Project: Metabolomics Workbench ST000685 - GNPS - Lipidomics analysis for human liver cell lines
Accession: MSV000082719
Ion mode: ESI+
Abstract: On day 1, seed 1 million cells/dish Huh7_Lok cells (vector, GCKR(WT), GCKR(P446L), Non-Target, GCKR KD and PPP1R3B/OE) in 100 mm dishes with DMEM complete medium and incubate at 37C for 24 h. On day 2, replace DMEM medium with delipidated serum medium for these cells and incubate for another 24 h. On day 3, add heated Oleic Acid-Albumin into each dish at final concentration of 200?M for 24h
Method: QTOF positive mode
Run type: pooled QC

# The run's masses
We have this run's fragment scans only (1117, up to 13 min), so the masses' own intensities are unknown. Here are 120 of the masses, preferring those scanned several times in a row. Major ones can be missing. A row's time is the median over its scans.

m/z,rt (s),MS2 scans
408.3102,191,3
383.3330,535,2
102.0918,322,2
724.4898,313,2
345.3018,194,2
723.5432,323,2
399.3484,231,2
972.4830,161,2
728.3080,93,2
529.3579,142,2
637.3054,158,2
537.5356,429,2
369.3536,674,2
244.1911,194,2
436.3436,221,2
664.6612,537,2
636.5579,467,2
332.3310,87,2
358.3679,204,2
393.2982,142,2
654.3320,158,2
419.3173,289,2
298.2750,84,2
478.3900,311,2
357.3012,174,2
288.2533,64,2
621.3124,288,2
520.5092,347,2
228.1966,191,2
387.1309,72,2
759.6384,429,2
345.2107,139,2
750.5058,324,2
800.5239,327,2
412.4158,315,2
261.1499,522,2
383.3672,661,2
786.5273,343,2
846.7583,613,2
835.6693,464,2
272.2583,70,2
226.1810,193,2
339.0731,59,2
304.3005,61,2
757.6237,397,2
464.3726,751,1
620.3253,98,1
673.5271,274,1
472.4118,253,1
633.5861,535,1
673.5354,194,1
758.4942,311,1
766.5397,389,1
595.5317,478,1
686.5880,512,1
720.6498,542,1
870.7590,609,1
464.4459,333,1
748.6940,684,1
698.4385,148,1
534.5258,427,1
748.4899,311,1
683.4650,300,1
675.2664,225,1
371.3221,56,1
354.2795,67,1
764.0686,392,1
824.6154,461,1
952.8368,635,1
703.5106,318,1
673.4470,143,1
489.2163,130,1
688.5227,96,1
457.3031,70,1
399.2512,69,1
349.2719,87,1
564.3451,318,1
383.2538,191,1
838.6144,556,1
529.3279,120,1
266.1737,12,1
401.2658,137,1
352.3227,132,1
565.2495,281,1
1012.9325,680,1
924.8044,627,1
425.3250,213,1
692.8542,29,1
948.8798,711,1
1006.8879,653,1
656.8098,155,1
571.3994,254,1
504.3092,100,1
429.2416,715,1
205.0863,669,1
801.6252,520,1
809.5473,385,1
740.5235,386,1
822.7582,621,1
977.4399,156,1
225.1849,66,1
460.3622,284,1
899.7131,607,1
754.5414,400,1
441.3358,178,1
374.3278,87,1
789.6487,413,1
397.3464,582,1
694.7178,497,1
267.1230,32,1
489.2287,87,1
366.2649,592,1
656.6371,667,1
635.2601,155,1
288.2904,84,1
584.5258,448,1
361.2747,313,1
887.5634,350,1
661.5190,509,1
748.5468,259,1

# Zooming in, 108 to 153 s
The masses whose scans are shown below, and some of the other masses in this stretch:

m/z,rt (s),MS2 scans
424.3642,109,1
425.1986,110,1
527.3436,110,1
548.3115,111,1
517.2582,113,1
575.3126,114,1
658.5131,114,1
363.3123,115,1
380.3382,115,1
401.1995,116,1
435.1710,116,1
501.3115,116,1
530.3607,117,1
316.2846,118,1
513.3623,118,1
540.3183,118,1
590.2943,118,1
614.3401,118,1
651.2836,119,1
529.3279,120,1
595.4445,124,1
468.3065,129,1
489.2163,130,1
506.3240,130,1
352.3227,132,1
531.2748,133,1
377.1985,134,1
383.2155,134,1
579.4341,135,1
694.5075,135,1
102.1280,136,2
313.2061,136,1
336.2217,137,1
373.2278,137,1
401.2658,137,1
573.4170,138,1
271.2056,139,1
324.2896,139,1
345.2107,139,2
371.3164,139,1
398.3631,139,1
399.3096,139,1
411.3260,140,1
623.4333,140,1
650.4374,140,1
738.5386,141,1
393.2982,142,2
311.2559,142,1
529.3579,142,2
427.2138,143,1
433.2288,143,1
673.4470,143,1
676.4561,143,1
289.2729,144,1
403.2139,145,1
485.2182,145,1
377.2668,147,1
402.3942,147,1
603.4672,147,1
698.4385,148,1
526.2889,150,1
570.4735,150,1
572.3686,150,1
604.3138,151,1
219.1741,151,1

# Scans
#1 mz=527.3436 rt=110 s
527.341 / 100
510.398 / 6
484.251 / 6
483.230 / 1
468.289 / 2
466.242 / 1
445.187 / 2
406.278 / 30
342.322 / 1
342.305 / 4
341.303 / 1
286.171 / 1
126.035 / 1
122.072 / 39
Ion C30H47N4O2S+, likely [M]+ of C30H47N4O2S; structure open. Class: Diazines.
Structure candidates for C30H47N4O2S [M]+, most likely first:
CCCCCC=CCC=CCCCCCCCC(=O)OCCc1sc[n+](Cc2cnc(C)nc2N)c1C (in silico), p=13%
CCCCCC=CCC=CCCCCCCCC(=O)Nc1nc(C)ncc1C[n+]1csc(CCO)c1C (in silico), p=6%
not listed, p=81%
Annotated peaks:
m/z 122.072 C6H8N3+
m/z 406.278 C24H40NO2S+
m/z 527.341 C30H47N4O2S+ precursor

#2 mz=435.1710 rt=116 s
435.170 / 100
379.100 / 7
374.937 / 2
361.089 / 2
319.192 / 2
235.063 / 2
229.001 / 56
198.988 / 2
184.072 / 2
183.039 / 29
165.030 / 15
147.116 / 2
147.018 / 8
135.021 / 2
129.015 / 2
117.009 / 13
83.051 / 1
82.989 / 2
Ion C19H33O7P2+, likely [M+H]+ of C19H32O7P2; structure open. Class: Benzene and substituted derivatives.
Structure candidates for C19H32O7P2 [M+H]+, most likely first:
CC(C)(C)c1ccc(OP2OCC(CO)(COP(O)O)CO2)c(C(C)(C)C)c1 (in silico), p=20%
not listed, p=80%
Annotated peaks:
m/z 147.116 C11H15+
m/z 165.030 C5H10O4P+
m/z 229.001 C5H11O6P2+
m/z 435.170 C19H33O7P2+ precursor

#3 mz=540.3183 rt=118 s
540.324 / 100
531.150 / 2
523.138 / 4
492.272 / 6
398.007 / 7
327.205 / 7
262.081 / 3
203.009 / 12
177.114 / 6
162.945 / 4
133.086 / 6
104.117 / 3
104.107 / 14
By mass alone: 133.086 C6H13O3+, 104.117 C4H14N3+, 104.107 C5H14NO+.

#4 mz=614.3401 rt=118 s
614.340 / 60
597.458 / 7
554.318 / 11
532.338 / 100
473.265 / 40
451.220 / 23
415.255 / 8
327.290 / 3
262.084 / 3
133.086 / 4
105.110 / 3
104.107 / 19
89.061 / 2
Neutral losses: C2H4O2 to 554.318. By mass alone: 104.107 C5H14NO+.

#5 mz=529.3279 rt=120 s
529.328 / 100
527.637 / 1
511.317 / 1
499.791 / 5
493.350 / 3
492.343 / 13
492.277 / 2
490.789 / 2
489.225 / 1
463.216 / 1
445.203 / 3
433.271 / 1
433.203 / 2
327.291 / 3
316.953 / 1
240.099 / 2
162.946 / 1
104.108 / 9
Neutral losses: HCl to 493.350. By mass alone: 104.108 C5H14NO+.

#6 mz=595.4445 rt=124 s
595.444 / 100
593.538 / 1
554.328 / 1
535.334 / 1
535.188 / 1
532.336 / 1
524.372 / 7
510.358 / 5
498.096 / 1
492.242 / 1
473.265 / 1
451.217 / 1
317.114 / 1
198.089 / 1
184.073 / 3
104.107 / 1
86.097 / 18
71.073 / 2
By mass alone: 104.107 C5H14NO+, 86.097 C5H12N+.

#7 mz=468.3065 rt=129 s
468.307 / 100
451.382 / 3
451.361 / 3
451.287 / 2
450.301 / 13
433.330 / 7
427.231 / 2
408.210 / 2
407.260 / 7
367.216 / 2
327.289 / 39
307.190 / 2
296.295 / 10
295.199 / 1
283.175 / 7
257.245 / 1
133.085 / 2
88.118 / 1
Ion formula probably C22H47NO7P+. This scan alone may not settle the call.
Annotated peaks:
m/z 133.085 C6H13O3+
m/z 296.295 C19H38NO+
m/z 327.289 C20H39O3+
m/z 468.307 C22H47NO7P+ precursor

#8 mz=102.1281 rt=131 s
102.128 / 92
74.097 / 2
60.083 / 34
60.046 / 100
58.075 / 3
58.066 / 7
Ion formula probably C6H16N+. Much of the strong signal is not assigned to this ion.

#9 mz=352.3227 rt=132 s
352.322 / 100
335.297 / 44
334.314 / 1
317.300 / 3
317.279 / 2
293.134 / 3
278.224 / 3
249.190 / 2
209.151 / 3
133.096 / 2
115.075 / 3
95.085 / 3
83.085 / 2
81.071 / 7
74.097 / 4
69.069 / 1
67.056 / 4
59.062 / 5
The ion is C22H42NO2+. This scan alone may not settle the call.

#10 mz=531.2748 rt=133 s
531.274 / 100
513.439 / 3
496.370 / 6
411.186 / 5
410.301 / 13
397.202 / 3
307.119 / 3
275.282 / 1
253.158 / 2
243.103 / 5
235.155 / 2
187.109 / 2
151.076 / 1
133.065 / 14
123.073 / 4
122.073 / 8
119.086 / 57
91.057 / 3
Ion formula probably C33H39O6+. This ion alone may not settle the call.
Annotated peaks:
m/z 119.086 C9H11+
m/z 122.073 C8H10O+•
m/z 133.065 C9H9O+
m/z 235.155 C11H23O5+
m/z 243.103 C15H15O3+
m/z 253.158 C18H21O+
m/z 307.119 C16H19O6+
m/z 397.202 C24H29O5+
m/z 531.274 C33H39O6+ precursor

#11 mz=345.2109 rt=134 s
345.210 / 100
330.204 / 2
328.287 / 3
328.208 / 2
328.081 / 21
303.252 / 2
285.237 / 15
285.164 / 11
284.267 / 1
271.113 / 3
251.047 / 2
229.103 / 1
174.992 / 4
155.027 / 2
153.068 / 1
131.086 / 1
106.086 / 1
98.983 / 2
By mass alone: 131.086 C10H11+, 106.086 C4H12NO2+.

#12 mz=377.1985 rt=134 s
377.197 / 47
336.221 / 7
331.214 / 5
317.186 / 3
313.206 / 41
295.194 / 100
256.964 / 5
Candidate ion formulas, none certain: C20H30N2O3P+, score 0.09.

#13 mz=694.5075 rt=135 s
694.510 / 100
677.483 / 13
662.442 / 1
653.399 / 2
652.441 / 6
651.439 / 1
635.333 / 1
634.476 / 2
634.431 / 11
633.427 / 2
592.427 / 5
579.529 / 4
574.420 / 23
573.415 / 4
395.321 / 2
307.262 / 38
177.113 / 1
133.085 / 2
Ion formula probably C34H73NNaO11+. This ion alone may not settle the call.
Annotated peaks:
m/z 133.085 C6H13O3+
m/z 677.483 C34H70NaO11+ (loss of NH3)
m/z 694.510 C34H73NNaO11+ precursor

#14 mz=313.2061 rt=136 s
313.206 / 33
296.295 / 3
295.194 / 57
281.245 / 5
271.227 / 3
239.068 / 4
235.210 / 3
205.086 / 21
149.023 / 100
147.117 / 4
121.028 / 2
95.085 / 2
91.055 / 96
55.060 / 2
Neutral losses: H2O to 295.194. By mass alone: 91.055 C7H7+.

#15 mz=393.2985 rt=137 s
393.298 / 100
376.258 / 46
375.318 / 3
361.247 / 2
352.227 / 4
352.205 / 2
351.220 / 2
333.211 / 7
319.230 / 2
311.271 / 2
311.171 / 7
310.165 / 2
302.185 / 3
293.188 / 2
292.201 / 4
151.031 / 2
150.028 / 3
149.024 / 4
Ion formula probably C22H42NaO4+. This ion alone may not settle the call.

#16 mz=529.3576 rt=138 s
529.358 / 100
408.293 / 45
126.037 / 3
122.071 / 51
Ion C30H49N4O2S+, likely [M]+ of C30H49N4O2S; structure open. Class: Diazines.
Structure candidates for C30H49N4O2S [M]+, most likely first:
CCCCCCCCC=CCCCCCCCC(=O)OCCc1sc[n+](Cc2cnc(C)nc2N)c1C (in silico), p=14%
not listed, p=86%
Annotated peaks:
m/z 122.071 C6H8N3+
m/z 126.037 C6H8NS+
m/z 408.293 C24H42NO2S+
m/z 529.358 C30H49N4O2S+ precursor

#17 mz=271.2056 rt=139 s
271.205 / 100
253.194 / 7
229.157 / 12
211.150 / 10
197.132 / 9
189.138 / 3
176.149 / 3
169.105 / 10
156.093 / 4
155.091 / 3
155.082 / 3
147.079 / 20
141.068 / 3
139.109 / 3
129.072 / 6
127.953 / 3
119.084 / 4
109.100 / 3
Neutral losses: H2O to 253.194, C3H6 to 229.157.

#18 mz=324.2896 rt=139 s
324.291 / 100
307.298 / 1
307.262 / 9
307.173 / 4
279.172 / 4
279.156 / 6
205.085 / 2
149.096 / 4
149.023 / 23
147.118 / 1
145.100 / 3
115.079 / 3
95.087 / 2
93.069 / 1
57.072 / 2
Ion formula probably C20H38NO2+. This scan alone may not settle the call.

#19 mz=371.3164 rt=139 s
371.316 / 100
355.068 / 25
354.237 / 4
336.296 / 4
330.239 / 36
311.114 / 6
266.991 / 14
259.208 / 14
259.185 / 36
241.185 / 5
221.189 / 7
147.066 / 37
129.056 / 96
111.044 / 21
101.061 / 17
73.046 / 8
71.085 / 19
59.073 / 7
The ion is C22H43O4+. This scan alone may not settle the call.

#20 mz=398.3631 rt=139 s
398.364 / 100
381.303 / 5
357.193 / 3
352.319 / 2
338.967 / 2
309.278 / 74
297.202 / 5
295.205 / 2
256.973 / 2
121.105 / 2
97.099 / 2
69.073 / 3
Candidate ion formulas, none certain: C24H48NO3+, score 0.66. Top candidate: [M+H]+ of C24H47NO3.

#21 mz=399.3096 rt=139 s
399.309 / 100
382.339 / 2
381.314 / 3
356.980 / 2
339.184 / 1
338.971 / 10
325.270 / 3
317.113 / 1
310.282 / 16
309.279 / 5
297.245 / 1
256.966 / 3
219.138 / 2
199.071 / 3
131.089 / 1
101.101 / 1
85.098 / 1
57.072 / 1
The ion is C21H44NaO5+. This ion alone may not settle the call.

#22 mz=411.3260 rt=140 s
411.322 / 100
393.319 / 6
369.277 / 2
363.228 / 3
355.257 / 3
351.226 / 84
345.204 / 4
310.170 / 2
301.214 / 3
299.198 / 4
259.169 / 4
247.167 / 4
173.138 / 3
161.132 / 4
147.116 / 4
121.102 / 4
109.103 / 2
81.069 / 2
Ion formula probably C28H43O2+.

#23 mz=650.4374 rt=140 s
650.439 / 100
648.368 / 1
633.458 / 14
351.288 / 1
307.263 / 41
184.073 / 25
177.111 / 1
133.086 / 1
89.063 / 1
Ion formula probably C33H65NO9P+. Class: Glycerophospholipids. This scan alone may not settle the call.
Annotated peaks:
m/z 184.073 C5H15NO4P+
m/z 307.263 C20H35O2+
m/z 650.439 C33H65NO9P+ precursor

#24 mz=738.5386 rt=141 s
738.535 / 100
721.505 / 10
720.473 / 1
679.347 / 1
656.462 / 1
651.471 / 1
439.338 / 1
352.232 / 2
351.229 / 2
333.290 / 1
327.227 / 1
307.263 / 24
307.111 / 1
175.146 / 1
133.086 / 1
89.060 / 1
Ion formula probably C36H77NNaO12+. This ion alone may not settle the call.
Annotated peaks:
m/z 89.060 C4H9O2+
m/z 133.086 C6H13O3+
m/z 307.263 C20H35O2+
m/z 352.232 C16H34NO7+
m/z 651.471 C34H67O11+
m/z 721.505 C36H74NaO12+ (loss of NH3)
m/z 738.535 C36H77NNaO12+ precursor

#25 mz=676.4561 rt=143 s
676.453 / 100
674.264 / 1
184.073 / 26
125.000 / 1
Ion C35H67NO9P+, likely [M+H]+ of C35H66NO9P; structure open. Class: Glycerophospholipids.
Annotated peaks:
m/z 184.073 C5H15NO4P+
m/z 676.453 C35H67NO9P+ precursor

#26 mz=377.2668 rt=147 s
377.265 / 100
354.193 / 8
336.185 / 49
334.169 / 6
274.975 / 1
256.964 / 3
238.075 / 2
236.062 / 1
The ion is C21H38NaO4+. This ion alone may not settle the call.

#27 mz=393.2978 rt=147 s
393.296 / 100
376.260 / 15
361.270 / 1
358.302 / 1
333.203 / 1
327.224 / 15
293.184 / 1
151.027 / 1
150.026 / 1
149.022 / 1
The ion is C22H42NaO4+. This ion alone may not settle the call.

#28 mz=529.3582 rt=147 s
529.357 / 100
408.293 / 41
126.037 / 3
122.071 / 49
Ion C30H49N4O2S+, likely [M]+ of C30H49N4O2S; structure open. Class: Diazines.
Structure candidates for C30H49N4O2S [M]+, most likely first:
CCCCCCCCC=CCCCCCCCC(=O)OCCc1sc[n+](Cc2cnc(C)nc2N)c1C (in silico), p=14%
not listed, p=86%
Annotated peaks:
m/z 122.071 C6H8N3+
m/z 126.037 C6H8NS+
m/z 408.293 C24H42NO2S+
m/z 529.357 C30H49N4O2S+ precursor

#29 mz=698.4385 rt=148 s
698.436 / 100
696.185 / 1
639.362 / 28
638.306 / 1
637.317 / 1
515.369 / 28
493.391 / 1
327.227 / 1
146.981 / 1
Elutes with scan 25, and together they fit one molecule, C35H66NO9P, as [M+H]+ there and [M+Na]+ here. The ion is then C35H66NNaO9P+.
Annotated peaks:
m/z 639.362 C32H57NaO9P+ (loss of C3H9N)
m/z 698.436 C35H66NNaO9P+ precursor

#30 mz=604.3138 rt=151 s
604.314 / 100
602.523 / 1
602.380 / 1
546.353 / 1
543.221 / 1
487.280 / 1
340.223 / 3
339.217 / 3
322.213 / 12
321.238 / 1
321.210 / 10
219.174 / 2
Candidate ion formulas, none certain: C27H51NNaO10S+, score 0.13.

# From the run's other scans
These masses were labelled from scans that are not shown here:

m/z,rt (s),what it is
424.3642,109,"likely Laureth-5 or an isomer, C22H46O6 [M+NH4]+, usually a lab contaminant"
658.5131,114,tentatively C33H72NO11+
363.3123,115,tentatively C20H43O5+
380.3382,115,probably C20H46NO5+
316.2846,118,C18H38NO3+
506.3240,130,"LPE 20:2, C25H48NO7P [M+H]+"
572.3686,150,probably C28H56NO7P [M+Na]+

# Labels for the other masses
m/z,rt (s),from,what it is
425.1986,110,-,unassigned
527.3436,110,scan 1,probably C30H47N4O2S [M]+
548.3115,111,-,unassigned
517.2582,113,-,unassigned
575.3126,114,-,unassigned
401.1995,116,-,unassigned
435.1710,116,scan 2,probably C19H32O7P2 [M+H]+
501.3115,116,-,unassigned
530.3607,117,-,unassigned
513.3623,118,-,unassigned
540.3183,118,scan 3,unassigned
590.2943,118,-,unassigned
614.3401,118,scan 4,unassigned
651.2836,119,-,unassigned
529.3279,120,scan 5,unassigned
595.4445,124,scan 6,unassigned
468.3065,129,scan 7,tentatively C22H47NO7P+
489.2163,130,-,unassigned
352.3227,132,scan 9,probably C22H42NO2+
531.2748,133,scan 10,tentatively C33H39O6+
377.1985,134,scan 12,unassigned
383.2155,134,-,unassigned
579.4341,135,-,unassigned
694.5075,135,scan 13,tentatively C34H73NNaO11+
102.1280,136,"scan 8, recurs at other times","tentatively C6H16N+ (the spectrum may be mixed) (perhaps background, or a peak's tail)"
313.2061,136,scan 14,unassigned
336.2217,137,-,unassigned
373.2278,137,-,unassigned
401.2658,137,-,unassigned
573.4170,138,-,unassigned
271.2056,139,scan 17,unassigned
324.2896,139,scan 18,tentatively C20H38NO2+
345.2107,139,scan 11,unassigned
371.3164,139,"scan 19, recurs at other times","probably C22H43O4+ (perhaps background, or a peak's tail)"
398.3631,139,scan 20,unassigned
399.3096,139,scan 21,probably C21H44NaO5+
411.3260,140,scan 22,tentatively C28H43O2+
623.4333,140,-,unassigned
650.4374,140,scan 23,tentatively C33H65NO9P+
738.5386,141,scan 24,tentatively C36H77NNaO12+
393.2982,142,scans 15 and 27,tentatively C22H42NaO4+
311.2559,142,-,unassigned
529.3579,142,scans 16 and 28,probably C30H49N4O2S [M]+
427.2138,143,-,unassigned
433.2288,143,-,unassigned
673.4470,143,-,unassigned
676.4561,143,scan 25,probably C35H66NO9P [M+H]+
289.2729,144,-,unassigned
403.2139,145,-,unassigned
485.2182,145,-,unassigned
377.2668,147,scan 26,probably C21H38NaO4+
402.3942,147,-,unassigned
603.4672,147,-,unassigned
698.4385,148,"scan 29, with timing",probably [M+Na]+ of the molecule that gives 676.4561 (C35H66NO9P)
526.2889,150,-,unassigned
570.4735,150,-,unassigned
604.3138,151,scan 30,unassigned
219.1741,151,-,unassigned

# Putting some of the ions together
- At 143 s, 2 masses probably come from one molecule, C35H66NO9P: 676.4561 [M+H]+ and 698.4385 [M+Na]+.